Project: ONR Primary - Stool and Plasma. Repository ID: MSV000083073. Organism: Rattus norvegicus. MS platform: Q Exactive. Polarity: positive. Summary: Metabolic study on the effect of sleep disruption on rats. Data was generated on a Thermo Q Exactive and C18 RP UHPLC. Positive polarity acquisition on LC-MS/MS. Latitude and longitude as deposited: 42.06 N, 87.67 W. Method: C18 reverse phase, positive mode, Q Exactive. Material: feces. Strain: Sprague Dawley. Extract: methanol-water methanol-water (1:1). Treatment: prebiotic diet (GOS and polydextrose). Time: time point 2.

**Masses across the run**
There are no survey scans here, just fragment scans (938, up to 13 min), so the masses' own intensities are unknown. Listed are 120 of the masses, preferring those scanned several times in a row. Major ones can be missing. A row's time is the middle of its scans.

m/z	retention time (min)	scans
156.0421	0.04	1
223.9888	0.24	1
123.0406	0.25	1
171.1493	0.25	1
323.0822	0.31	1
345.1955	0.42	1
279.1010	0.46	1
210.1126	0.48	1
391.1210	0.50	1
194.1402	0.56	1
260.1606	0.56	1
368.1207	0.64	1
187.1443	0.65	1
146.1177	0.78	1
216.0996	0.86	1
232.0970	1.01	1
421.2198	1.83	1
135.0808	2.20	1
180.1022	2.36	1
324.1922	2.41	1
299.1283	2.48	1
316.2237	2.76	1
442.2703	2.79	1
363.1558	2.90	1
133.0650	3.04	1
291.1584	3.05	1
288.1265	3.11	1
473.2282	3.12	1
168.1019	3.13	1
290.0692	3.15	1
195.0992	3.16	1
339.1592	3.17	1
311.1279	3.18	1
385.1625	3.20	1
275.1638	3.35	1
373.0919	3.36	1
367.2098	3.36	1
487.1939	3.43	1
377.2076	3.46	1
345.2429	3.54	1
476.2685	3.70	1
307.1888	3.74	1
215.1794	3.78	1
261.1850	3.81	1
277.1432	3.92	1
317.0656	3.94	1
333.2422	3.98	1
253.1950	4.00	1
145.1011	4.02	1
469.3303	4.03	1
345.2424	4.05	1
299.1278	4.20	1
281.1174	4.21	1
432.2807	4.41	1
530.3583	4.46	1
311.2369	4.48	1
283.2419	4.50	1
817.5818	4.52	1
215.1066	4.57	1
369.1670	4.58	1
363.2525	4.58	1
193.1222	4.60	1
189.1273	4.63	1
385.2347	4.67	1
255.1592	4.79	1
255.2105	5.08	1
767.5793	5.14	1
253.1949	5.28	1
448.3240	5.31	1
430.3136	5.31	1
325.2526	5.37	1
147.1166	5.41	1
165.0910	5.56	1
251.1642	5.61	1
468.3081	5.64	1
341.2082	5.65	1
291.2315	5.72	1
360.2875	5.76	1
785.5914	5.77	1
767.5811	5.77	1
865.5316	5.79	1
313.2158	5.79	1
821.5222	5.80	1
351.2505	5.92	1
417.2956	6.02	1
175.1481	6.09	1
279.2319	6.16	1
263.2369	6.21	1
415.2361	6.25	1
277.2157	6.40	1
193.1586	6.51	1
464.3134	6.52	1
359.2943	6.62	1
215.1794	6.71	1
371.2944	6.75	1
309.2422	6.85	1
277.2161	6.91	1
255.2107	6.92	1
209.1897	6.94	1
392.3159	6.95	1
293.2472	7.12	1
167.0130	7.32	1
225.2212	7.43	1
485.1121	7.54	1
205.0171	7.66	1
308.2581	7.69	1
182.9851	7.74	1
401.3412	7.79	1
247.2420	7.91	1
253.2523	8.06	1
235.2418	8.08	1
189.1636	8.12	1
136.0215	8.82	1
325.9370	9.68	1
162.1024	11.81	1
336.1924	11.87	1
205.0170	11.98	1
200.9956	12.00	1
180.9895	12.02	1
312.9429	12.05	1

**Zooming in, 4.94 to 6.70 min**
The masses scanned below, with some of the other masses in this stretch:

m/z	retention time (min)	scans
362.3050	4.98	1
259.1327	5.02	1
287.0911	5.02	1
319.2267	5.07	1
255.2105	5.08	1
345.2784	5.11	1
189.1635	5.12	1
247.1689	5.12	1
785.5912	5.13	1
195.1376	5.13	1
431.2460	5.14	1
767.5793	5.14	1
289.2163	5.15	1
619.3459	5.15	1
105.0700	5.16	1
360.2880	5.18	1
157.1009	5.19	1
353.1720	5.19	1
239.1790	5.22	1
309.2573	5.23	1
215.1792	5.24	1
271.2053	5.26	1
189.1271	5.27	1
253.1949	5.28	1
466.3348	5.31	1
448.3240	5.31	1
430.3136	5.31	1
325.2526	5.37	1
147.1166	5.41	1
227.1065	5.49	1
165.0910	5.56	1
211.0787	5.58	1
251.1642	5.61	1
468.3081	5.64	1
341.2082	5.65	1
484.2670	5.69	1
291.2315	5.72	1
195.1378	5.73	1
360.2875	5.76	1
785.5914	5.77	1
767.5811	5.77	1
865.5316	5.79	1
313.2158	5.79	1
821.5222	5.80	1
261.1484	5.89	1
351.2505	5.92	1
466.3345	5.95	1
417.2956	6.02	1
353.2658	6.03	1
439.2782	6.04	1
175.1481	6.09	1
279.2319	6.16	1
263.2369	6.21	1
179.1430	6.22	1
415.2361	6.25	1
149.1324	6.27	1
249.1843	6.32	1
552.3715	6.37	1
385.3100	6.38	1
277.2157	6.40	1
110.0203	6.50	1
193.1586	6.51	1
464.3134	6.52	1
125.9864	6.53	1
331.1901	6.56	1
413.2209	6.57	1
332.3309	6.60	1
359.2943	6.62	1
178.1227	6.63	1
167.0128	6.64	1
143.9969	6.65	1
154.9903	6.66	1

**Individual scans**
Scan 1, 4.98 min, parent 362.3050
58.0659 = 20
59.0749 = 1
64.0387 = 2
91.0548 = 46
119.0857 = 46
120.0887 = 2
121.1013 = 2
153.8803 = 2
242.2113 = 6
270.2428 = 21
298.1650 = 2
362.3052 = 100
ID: Composition C23H40NO2+; not identified further. Confidence 1.00.
Assigned peaks: m/z 362.3052 C23H40NO2+ (precursor); m/z 270.2428 C16H32NO2+; m/z 242.2113 C14H28NO2+; m/z 121.1013 C9H13+; m/z 119.0857 C9H11+; m/z 91.0548 C7H7+; m/z 58.0659 C3H8N+

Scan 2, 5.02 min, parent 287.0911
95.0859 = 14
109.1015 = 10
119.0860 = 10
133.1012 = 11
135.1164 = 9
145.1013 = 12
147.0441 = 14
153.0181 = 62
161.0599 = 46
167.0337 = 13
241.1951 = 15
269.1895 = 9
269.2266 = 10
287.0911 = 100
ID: [M+H]+ of C16H14O5; probably isosakuranetin, COc1ccc(C2CC(=O)c3c(O)cc(O)cc3O2)cc1 or a near isomer. Confidence 0.83.
Candidates for C16H14O5 [M+H]+, with the chance of each: isosakuranetin, COc1ccc(C2CC(=O)c3c(O)cc(O)cc3O2)cc1 (0.48); 5,6-Dihydroxy-4'-methoxyflavanone, COc1ccc(C2CC(=O)c3c(ccc(O)c3O)O2)cc1 (0.04); something else (0.48)
Assigned peaks: m/z 287.0911 C16H15O5+ (precursor); m/z 167.0337 C8H7O4+; m/z 161.0599 C10H9O2+; m/z 153.0181 C7H5O4+; m/z 147.0441 C9H7O2+; m/z 119.0860 C9H11+

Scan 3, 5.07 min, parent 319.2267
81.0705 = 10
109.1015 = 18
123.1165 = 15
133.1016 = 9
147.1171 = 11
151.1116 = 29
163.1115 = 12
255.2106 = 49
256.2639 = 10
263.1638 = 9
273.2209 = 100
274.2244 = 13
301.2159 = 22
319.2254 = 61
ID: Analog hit: 7-hydroxy-1,4a-dimethyl-9-oxo-7-propan-2-yl-2,3,4,4b,5,6,10,10a-octahydrophenanthrene-1-carboxylic acid | CC(C)C1(O)C=C2C(=O)CC3C(C)(C(=O)O)CCCC3(C)C2CC1 | [M+H-H2O]+ | delta +2.0157 | +H2. Ion formula C20H31O3+. Treat the relationship as a lead only.
Assigned peaks: m/z 319.2254 C20H31O3+ (precursor); m/z 301.2159 C20H29O2+; m/z 273.2209 C19H29O+; m/z 263.1638 C16H23O3+; m/z 255.2106 C19H27+; m/z 163.1115 C11H15O+; m/z 151.1116 C10H15O+; m/z 147.1171 C11H15+; m/z 133.1016 C10H13+; m/z 123.1165 C9H15+; m/z 109.1015 C8H13+; m/z 81.0705 C6H9+

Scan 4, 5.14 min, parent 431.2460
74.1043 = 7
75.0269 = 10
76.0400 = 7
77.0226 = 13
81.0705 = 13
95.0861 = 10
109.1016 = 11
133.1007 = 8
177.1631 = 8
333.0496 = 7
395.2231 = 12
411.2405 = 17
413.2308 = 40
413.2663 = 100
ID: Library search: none. No formula scored well. Precursor loses HF to 411.2405. Fragments with one fitting formula: 133.1007 C10H13+, 109.1016 C8H13+, 95.0861 C7H11+, 81.0705 C6H9+, 76.0400 C2H6NO2+.

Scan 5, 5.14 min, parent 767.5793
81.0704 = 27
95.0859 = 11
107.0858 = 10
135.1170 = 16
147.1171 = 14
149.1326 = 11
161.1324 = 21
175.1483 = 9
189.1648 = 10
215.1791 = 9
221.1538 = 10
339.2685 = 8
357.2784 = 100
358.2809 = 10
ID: Tentatively CC(CCC(=O)OC1CCC2(C)C(CCC3C2CC(O)C2(C)C(C(C)CCC(=O)O)CCC32)C1)C1CCC2C3CCC4CC(O)CCC4(C)C3CC(O)C12C or a related isomer (C48H78O7, [M+H]+). Confidence 0.51. Class: Steroids and steroid derivatives.
Assigned peaks: m/z 357.2784 C24H37O2+; m/z 339.2685 C24H35O+; m/z 221.1538 C14H21O2+; m/z 215.1791 C16H23+; m/z 189.1648 C14H21+; m/z 175.1483 C13H19+; m/z 161.1324 C12H17+; m/z 149.1326 C11H17+; m/z 147.1171 C11H15+; m/z 135.1170 C10H15+; m/z 107.0858 C8H11+; m/z 95.0859 C7H11+; m/z 81.0704 C6H9+

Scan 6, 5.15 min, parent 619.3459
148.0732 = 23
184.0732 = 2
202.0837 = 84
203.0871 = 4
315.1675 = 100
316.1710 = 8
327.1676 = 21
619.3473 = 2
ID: Likely Stercobilinogen, CCC1C(=O)NC(Cc2[nH]c(Cc3[nH]c(CC4NC(=O)C(C)C4CC)c(C)c3CCC(=O)O)c(CCC(=O)O)c2C)C1C (C33H48N4O6, [M+Na]+). Confidence 0.77.
Candidates for C33H48N4O6 [M+Na]+, with the chance of each: Stercobilinogen, CCC1C(=O)NC(Cc2[nH]c(Cc3[nH]c(CC4NC(=O)C(C)C4CC)c(C)c3CCC(=O)O)c(CCC(=O)O)c2C)C1C (0.77); something else (0.23)
Assigned peaks: m/z 619.3473 C33H48N4NaO6+ (precursor); m/z 202.0837 C10H13NNaO2+; m/z 148.0732 C7H11NNaO+

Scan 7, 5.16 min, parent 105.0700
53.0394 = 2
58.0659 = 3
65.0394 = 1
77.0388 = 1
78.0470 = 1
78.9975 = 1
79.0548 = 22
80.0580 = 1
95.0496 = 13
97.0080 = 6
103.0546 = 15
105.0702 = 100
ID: Composition C8H9+; not identified further.

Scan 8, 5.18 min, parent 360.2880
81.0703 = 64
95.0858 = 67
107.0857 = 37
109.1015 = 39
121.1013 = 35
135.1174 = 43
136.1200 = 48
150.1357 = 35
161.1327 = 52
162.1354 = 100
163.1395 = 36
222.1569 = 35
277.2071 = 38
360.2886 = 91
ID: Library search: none. No formula scored well. Fragments with one fitting formula: 161.1327 C12H17+, 135.1174 C10H15+, 121.1013 C9H13+, 109.1015 C8H13+, 107.0857 C8H11+, 95.0858 C7H11+, 81.0703 C6H9+.

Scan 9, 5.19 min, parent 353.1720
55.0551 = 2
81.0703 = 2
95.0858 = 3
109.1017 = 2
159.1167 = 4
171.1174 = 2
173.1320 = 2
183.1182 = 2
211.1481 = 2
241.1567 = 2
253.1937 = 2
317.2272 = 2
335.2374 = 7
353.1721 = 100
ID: Ion formula probably C20H26NaO4+. Confidence 0.74.
Assigned peaks: m/z 353.1721 C20H26NaO4+ (precursor); m/z 241.1567 C15H22NaO+; m/z 211.1481 C16H19+; m/z 173.1320 C13H17+; m/z 171.1174 C13H15+; m/z 159.1167 C12H15+; m/z 109.1017 C8H13+; m/z 95.0858 C7H11+; m/z 81.0703 C6H9+; m/z 55.0551 C4H7+

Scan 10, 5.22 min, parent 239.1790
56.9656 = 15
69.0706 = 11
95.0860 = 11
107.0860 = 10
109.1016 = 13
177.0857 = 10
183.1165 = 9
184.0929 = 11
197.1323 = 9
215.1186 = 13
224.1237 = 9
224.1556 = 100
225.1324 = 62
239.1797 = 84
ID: Ion formula probably C18H23+. Confidence 0.59.
Assigned peaks: m/z 239.1797 C18H23+ (precursor); m/z 224.1556 C17H20+•; m/z 197.1323 C15H17+; m/z 183.1165 C14H15+; m/z 109.1016 C8H13+; m/z 107.0860 C8H11+; m/z 95.0860 C7H11+; m/z 69.0706 C5H9+

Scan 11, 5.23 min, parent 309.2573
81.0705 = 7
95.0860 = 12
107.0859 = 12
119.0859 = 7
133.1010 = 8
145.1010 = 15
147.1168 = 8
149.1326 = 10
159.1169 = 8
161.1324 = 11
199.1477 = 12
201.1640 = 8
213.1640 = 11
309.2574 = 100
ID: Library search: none. No formula scored well. Fragments with one fitting formula: 161.1324 C12H17+, 159.1169 C12H15+, 149.1326 C11H17+, 147.1168 C11H15+, 145.1010 C11H13+, 133.1010 C10H13+, 119.0859 C9H11+, 107.0859 C8H11+, 95.0860 C7H11+, 81.0705 C6H9+.

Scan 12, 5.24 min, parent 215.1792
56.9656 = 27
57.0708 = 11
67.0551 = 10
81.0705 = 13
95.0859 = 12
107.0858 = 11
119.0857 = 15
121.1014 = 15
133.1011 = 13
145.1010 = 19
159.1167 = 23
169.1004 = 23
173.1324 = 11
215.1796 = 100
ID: Ion formula probably C16H23+. Confidence 0.70.
Assigned peaks: m/z 215.1796 C16H23+ (precursor); m/z 173.1324 C13H17+; m/z 159.1167 C12H15+; m/z 145.1010 C11H13+; m/z 133.1011 C10H13+; m/z 121.1014 C9H13+; m/z 119.0857 C9H11+; m/z 107.0858 C8H11+; m/z 95.0859 C7H11+; m/z 81.0705 C6H9+; m/z 67.0551 C5H7+; m/z 57.0708 C4H9+

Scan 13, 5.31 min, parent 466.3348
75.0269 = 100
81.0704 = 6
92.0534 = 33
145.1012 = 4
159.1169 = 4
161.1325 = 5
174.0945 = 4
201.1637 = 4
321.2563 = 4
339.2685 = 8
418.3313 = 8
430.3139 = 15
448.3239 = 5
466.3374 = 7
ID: C27H48NO3S+; most likely C27H47NO3S as [M+H]+. No structure assigned. Confidence 0.83. Class: Steroids and steroid derivatives.
Candidates for C27H47NO3S [M+H]+, with the chance of each: CSCCNC(=O)CCC(C)C1CCC2C3CCC4CC(O)CCC4(C)C3CC(O)C12C (0.16); CSCCNC(=O)CCC(C)C1CCC2C3C(O)CC4CC(O)CCC4(C)C3CCC12C (0.11); CSCCNC(=O)CCC(C)C1CCC2C3CC(O)C4CC(O)CCC4(C)C3CCC12C (in silico) (0.03); something else (0.70)
Assigned peaks: m/z 466.3374 C27H48NO3S+ (precursor); m/z 448.3239 C27H46NO2S+; m/z 430.3139 C27H44NOS+; m/z 418.3313 C26H44NO3+; m/z 339.2685 C24H35O+; m/z 161.1325 C12H17+; m/z 159.1169 C12H15+; m/z 92.0534 C3H10NS+; m/z 81.0704 C6H9+; m/z 75.0269 C3H7S+

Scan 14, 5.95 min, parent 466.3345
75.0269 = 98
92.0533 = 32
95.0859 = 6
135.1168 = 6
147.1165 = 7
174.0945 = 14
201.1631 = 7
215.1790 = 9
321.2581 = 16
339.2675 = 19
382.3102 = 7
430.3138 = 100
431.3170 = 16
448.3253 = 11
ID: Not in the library, but it fragments like a known compound (CSCCCNC(=O)CCC(C)C1CCC2C3C(O)CC4CC(O)CCC4(C)C3CCC12C) offset by -14.0157 = -CH2. Formula C27H47NO3S, [M+H]+. Likely change: one CH2 fewer (demethylated form or lower homolog). The formula is firmer than the structure.
Assigned peaks: m/z 448.3253 C27H46NO2S+; m/z 430.3138 C27H44NOS+; m/z 382.3102 C26H40NO+; m/z 339.2675 C24H35O+; m/z 321.2581 C24H33+; m/z 215.1790 C16H23+; m/z 201.1631 C15H21+; m/z 174.0945 C8H16NOS+; m/z 147.1165 C11H15+; m/z 135.1168 C10H15+; m/z 92.0533 C3H10NS+; m/z 75.0269 C3H7S+

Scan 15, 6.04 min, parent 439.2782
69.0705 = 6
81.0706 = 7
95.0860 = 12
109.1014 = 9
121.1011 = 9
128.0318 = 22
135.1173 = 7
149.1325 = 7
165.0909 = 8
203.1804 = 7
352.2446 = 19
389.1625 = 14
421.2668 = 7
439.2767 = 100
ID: C21H40N2NaO6+; most likely C21H40N2O6 as [M+Na]+. No structure assigned. Confidence 0.91.
Candidates for C21H40N2O6 [M+Na]+, with the chance of each: CCCCCCCCCCCCCC(O)CC(=O)NCC(=O)NC(CO)C(=O)O (in silico) (0.09); CC(C)CCCCCCCCCCC(O)CC(=O)NCC(=O)NC(CO)C(=O)O (in silico) (0.07); something else (0.84)
Assigned peaks: m/z 439.2767 C21H40N2NaO6+ (precursor); m/z 421.2668 C21H38N2NaO5+; m/z 203.1804 C15H23+; m/z 165.0909 C10H13O2+; m/z 149.1325 C11H17+; m/z 135.1173 C10H15+; m/z 128.0318 C3H7NNaO3+; m/z 121.1011 C9H13+; m/z 109.1014 C8H13+; m/z 95.0860 C7H11+; m/z 81.0706 C6H9+; m/z 69.0705 C5H9+

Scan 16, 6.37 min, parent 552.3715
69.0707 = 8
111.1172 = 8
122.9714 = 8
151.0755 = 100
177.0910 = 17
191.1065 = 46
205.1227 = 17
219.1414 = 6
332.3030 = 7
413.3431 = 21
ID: Ion formula probably C25H55NNaO10+. Another ion of the same compound would help confirm this. Confidence 0.65.
Assigned peaks: m/z 205.1227 C13H17O2+; m/z 191.1065 C12H15O2+; m/z 177.0910 C11H13O2+; m/z 151.0755 C9H11O2+; m/z 111.1172 C8H15+; m/z 69.0707 C5H9+

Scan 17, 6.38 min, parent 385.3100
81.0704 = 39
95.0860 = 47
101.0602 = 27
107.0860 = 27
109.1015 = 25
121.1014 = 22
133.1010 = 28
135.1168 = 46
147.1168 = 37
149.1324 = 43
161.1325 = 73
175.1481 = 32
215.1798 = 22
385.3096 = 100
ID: Composition C26H41O2+; not identified further. Confidence 1.00. Class: Steroids and steroid derivatives.
Assigned peaks: m/z 385.3096 C26H41O2+ (precursor); m/z 215.1798 C16H23+; m/z 175.1481 C13H19+; m/z 161.1325 C12H17+; m/z 149.1324 C11H17+; m/z 147.1168 C11H15+; m/z 135.1168 C10H15+; m/z 133.1010 C10H13+; m/z 121.1014 C9H13+; m/z 109.1015 C8H13+; m/z 107.0860 C8H11+; m/z 101.0602 C5H9O2+; m/z 95.0860 C7H11+; m/z 81.0704 C6H9+

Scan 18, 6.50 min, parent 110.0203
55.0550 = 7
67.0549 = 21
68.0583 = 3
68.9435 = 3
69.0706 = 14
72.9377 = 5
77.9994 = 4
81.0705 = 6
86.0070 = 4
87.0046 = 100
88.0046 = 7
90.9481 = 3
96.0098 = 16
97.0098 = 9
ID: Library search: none. No formula scored well.

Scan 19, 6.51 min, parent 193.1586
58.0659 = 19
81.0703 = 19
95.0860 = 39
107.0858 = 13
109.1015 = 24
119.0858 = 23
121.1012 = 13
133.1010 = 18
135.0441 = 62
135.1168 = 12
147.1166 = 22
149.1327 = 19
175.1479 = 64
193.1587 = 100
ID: C13H21O+; most likely C13H20O as [M+H]+. No structure assigned. Confidence 0.80.
Assigned peaks: m/z 193.1587 C13H21O+ (precursor); m/z 175.1479 C13H19+; m/z 149.1327 C11H17+; m/z 147.1166 C11H15+; m/z 135.1168 C10H15+; m/z 133.1010 C10H13+; m/z 121.1012 C9H13+; m/z 119.0858 C9H11+; m/z 109.1015 C8H13+; m/z 107.0858 C8H11+; m/z 95.0860 C7H11+; m/z 81.0703 C6H9+

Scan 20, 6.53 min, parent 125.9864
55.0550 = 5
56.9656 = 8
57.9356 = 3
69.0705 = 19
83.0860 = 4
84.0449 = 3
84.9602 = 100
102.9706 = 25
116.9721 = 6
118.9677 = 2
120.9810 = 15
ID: Likely inorganic or metal-containing ion. A better scan would help confirm this. Confidence 0.78.

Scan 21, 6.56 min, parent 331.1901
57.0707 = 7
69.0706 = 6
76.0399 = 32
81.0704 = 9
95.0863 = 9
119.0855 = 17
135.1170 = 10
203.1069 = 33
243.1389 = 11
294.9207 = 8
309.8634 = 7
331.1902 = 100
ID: Likely Carnosol, CC(C)c1cc2c(c(O)c1O)C13CCCC(C)(C)C1CC2OC3=O (C20H26O4, [M+H]+). Confidence 0.74. Class: Prenol lipids.
Candidates for C20H26O4 [M+H]+, with the chance of each: Carnosol, CC(C)c1cc2c(c(O)c1O)C13CCCC(C)(C)C1CC2OC3=O (0.74); 15-Hydroxy-7-oxodehydroabietic acid, CC(C)(O)c1ccc2c(c1)C(=O)CC1C(C)(C(=O)O)CCCC21C (0.05); something else (0.21)
Assigned peaks: m/z 331.1902 C20H27O4+ (precursor); m/z 243.1389 C16H19O2+; m/z 203.1069 C13H15O2+; m/z 135.1170 C10H15+; m/z 119.0855 C9H11+; m/z 95.0863 C7H11+; m/z 81.0704 C6H9+; m/z 69.0706 C5H9+; m/z 57.0707 C4H9+

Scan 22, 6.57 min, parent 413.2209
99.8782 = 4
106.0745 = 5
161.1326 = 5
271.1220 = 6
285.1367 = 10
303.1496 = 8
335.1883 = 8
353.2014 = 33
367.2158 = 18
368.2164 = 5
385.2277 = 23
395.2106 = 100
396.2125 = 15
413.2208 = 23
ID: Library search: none. No formula scored well. Precursor loses H2O to 395.2106, CO to 385.2277, CH2O2 to 367.2158, C2H4O2 to 353.2014.

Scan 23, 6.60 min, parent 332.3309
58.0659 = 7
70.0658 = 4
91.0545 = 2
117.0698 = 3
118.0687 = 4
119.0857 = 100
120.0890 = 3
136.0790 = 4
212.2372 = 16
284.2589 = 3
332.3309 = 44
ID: [M]+ of C23H42N; probably dodecyl-[(4-ethylphenyl)methyl]-dimethylazanium, CCCCCCCCCCCC[N+](C)(C)Cc1ccc(CC)cc1 or a near isomer. Confidence 0.71. Class: Benzene and substituted derivatives.
Assigned peaks: m/z 332.3309 C23H42N+ (precursor); m/z 212.2372 C14H30N+; m/z 119.0857 C9H11+; m/z 58.0659 C3H8N+

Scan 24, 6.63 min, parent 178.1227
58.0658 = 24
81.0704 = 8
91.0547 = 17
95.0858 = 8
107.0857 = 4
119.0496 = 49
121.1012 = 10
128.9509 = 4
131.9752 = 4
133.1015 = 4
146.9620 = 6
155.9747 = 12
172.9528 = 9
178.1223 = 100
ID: C11H16NO+; most likely C11H16NO as [M]+. No structure assigned. Confidence 0.86.
Candidates for C11H16NO [M]+, with the chance of each: (2-formylphenyl)methyl-trimethylazanium, C[N+](C)(C)Cc1ccccc1C=O (0.35); trimethyl(phenacyl)azanium, C[N+](C)(C)CC(=O)c1ccccc1 (0.14); (3-formylphenyl)methyl-trimethylazanium, C[N+](C)(C)Cc1cccc(C=O)c1 (0.12); (4-formylphenyl)methyl-trimethylazanium, C[N+](C)(C)Cc1ccc(C=O)cc1 (0.10); something else (0.29)
Assigned peaks: m/z 178.1223 C11H16NO+ (precursor); m/z 133.1015 C10H13+; m/z 121.1012 C9H13+; m/z 119.0496 C8H7O+; m/z 107.0857 C8H11+; m/z 95.0858 C7H11+; m/z 91.0547 C7H7+; m/z 81.0704 C6H9+; m/z 58.0658 C3H8N+

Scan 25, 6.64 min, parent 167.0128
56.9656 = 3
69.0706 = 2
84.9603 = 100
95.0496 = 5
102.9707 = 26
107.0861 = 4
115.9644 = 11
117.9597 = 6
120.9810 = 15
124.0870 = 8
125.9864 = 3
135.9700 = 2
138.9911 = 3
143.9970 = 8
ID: Likely inorganic or metal-containing ion. Confidence 0.80.

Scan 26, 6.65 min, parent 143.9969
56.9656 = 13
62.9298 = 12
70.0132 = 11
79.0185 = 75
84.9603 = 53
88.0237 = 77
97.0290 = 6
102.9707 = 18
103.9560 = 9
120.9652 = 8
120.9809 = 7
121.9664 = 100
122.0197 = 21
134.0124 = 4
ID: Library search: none. No formula scored well. Fragments with one fitting formula: 97.0290 C5H5O2+, 79.0185 C5H3O+.

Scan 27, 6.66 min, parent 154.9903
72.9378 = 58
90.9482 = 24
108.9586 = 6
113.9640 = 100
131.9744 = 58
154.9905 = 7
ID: Likely inorganic or metal-containing ion. Confidence 0.80.

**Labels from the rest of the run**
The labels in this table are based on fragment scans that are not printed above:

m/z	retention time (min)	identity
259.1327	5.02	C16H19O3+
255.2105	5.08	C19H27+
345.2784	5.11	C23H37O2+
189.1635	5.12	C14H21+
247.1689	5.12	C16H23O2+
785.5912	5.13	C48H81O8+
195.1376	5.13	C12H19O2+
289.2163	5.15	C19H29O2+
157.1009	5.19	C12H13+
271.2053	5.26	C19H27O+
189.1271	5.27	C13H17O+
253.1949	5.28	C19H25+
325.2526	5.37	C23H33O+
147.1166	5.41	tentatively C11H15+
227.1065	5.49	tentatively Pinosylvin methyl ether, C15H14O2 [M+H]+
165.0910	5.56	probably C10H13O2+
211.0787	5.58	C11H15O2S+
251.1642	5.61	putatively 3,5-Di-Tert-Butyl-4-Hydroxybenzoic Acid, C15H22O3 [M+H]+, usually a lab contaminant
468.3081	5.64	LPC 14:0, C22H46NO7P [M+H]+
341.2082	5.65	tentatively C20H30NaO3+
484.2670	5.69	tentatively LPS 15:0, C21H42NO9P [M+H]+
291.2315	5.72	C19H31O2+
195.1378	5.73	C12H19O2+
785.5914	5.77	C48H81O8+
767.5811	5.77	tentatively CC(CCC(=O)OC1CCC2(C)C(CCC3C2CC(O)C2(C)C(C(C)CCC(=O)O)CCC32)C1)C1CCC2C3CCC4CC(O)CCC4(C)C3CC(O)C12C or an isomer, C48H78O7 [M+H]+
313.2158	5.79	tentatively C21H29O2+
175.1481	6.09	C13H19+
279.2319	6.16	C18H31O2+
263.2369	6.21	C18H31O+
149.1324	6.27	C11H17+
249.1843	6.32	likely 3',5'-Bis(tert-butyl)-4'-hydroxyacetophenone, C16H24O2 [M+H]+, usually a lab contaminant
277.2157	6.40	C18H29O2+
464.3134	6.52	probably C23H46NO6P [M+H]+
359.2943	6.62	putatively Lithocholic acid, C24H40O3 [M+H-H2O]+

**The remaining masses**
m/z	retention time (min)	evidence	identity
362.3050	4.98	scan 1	C23H40NO2+
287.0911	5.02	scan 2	likely isosakuranetin or an isomer, C16H14O5 [M+H]+
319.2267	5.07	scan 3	C20H31O3+
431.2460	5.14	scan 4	unlabelled
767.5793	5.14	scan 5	tentatively CC(CCC(=O)OC1CCC2(C)C(CCC3C2CC(O)C2(C)C(C(C)CCC(=O)O)CCC32)C1)C1CCC2C3CCC4CC(O)CCC4(C)C3CC(O)C12C or an isomer, C48H78O7 [M+H]+
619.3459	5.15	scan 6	likely Stercobilinogen, C33H48N4O6 [M+Na]+
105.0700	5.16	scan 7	probably C8H9+
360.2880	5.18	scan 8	unlabelled
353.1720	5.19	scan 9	tentatively C20H26NaO4+
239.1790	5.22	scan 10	tentatively C18H23+
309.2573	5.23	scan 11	unlabelled
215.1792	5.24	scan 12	tentatively C16H23+
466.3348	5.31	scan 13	probably C27H47NO3S [M+H]+
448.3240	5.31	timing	probably [M+H-H2O]+ of the molecule that gives 466.3348 (C27H47NO3S)
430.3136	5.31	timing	probably [M+H-2H2O]+ of the molecule that gives 466.3348 (C27H47NO3S)
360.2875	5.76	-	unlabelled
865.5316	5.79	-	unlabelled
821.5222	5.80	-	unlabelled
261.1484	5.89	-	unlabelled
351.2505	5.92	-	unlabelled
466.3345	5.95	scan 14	probably C27H47NO3S [M+H]+
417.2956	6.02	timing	probably [M+H]+ of the molecule that gives 439.2782 (C21H40N2O6)
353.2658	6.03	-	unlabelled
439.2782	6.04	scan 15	probably C21H40N2O6 [M+Na]+
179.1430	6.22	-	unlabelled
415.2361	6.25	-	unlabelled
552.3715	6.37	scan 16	tentatively C25H55NNaO10+
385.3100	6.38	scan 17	C26H41O2+
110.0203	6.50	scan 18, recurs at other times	unlabelled (perhaps background, or a peak's tail)
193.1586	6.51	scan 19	probably C13H20O [M+H]+
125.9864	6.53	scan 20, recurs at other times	probably an inorganic or metal-containing ion (perhaps background, or a peak's tail)
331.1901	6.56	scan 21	likely Carnosol, C20H26O4 [M+H]+
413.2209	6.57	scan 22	unlabelled
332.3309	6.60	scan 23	likely dodecyl-[(4-ethylphenyl)methyl]-dimethylazanium or an isomer, C23H42N [M]+, usually a lab contaminant
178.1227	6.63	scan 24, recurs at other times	probably C11H16NO [M]+ (perhaps background, or a peak's tail)
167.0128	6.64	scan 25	probably an inorganic or metal-containing ion
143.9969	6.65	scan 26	unlabelled
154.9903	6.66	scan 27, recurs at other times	probably an inorganic or metal-containing ion (perhaps background, or a peak's tail)

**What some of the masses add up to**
- At 5.31 min, 3 masses probably come from one molecule, C27H47NO3S: 466.3348 [M+H]+, 448.3240 [M+H-H2O]+ and 430.3136 [M+H-2H2O]+.
- At 6.04 min, 2 masses probably come from one molecule, C21H40N2O6: 439.2782 [M+Na]+ and 417.2956 [M+H]+.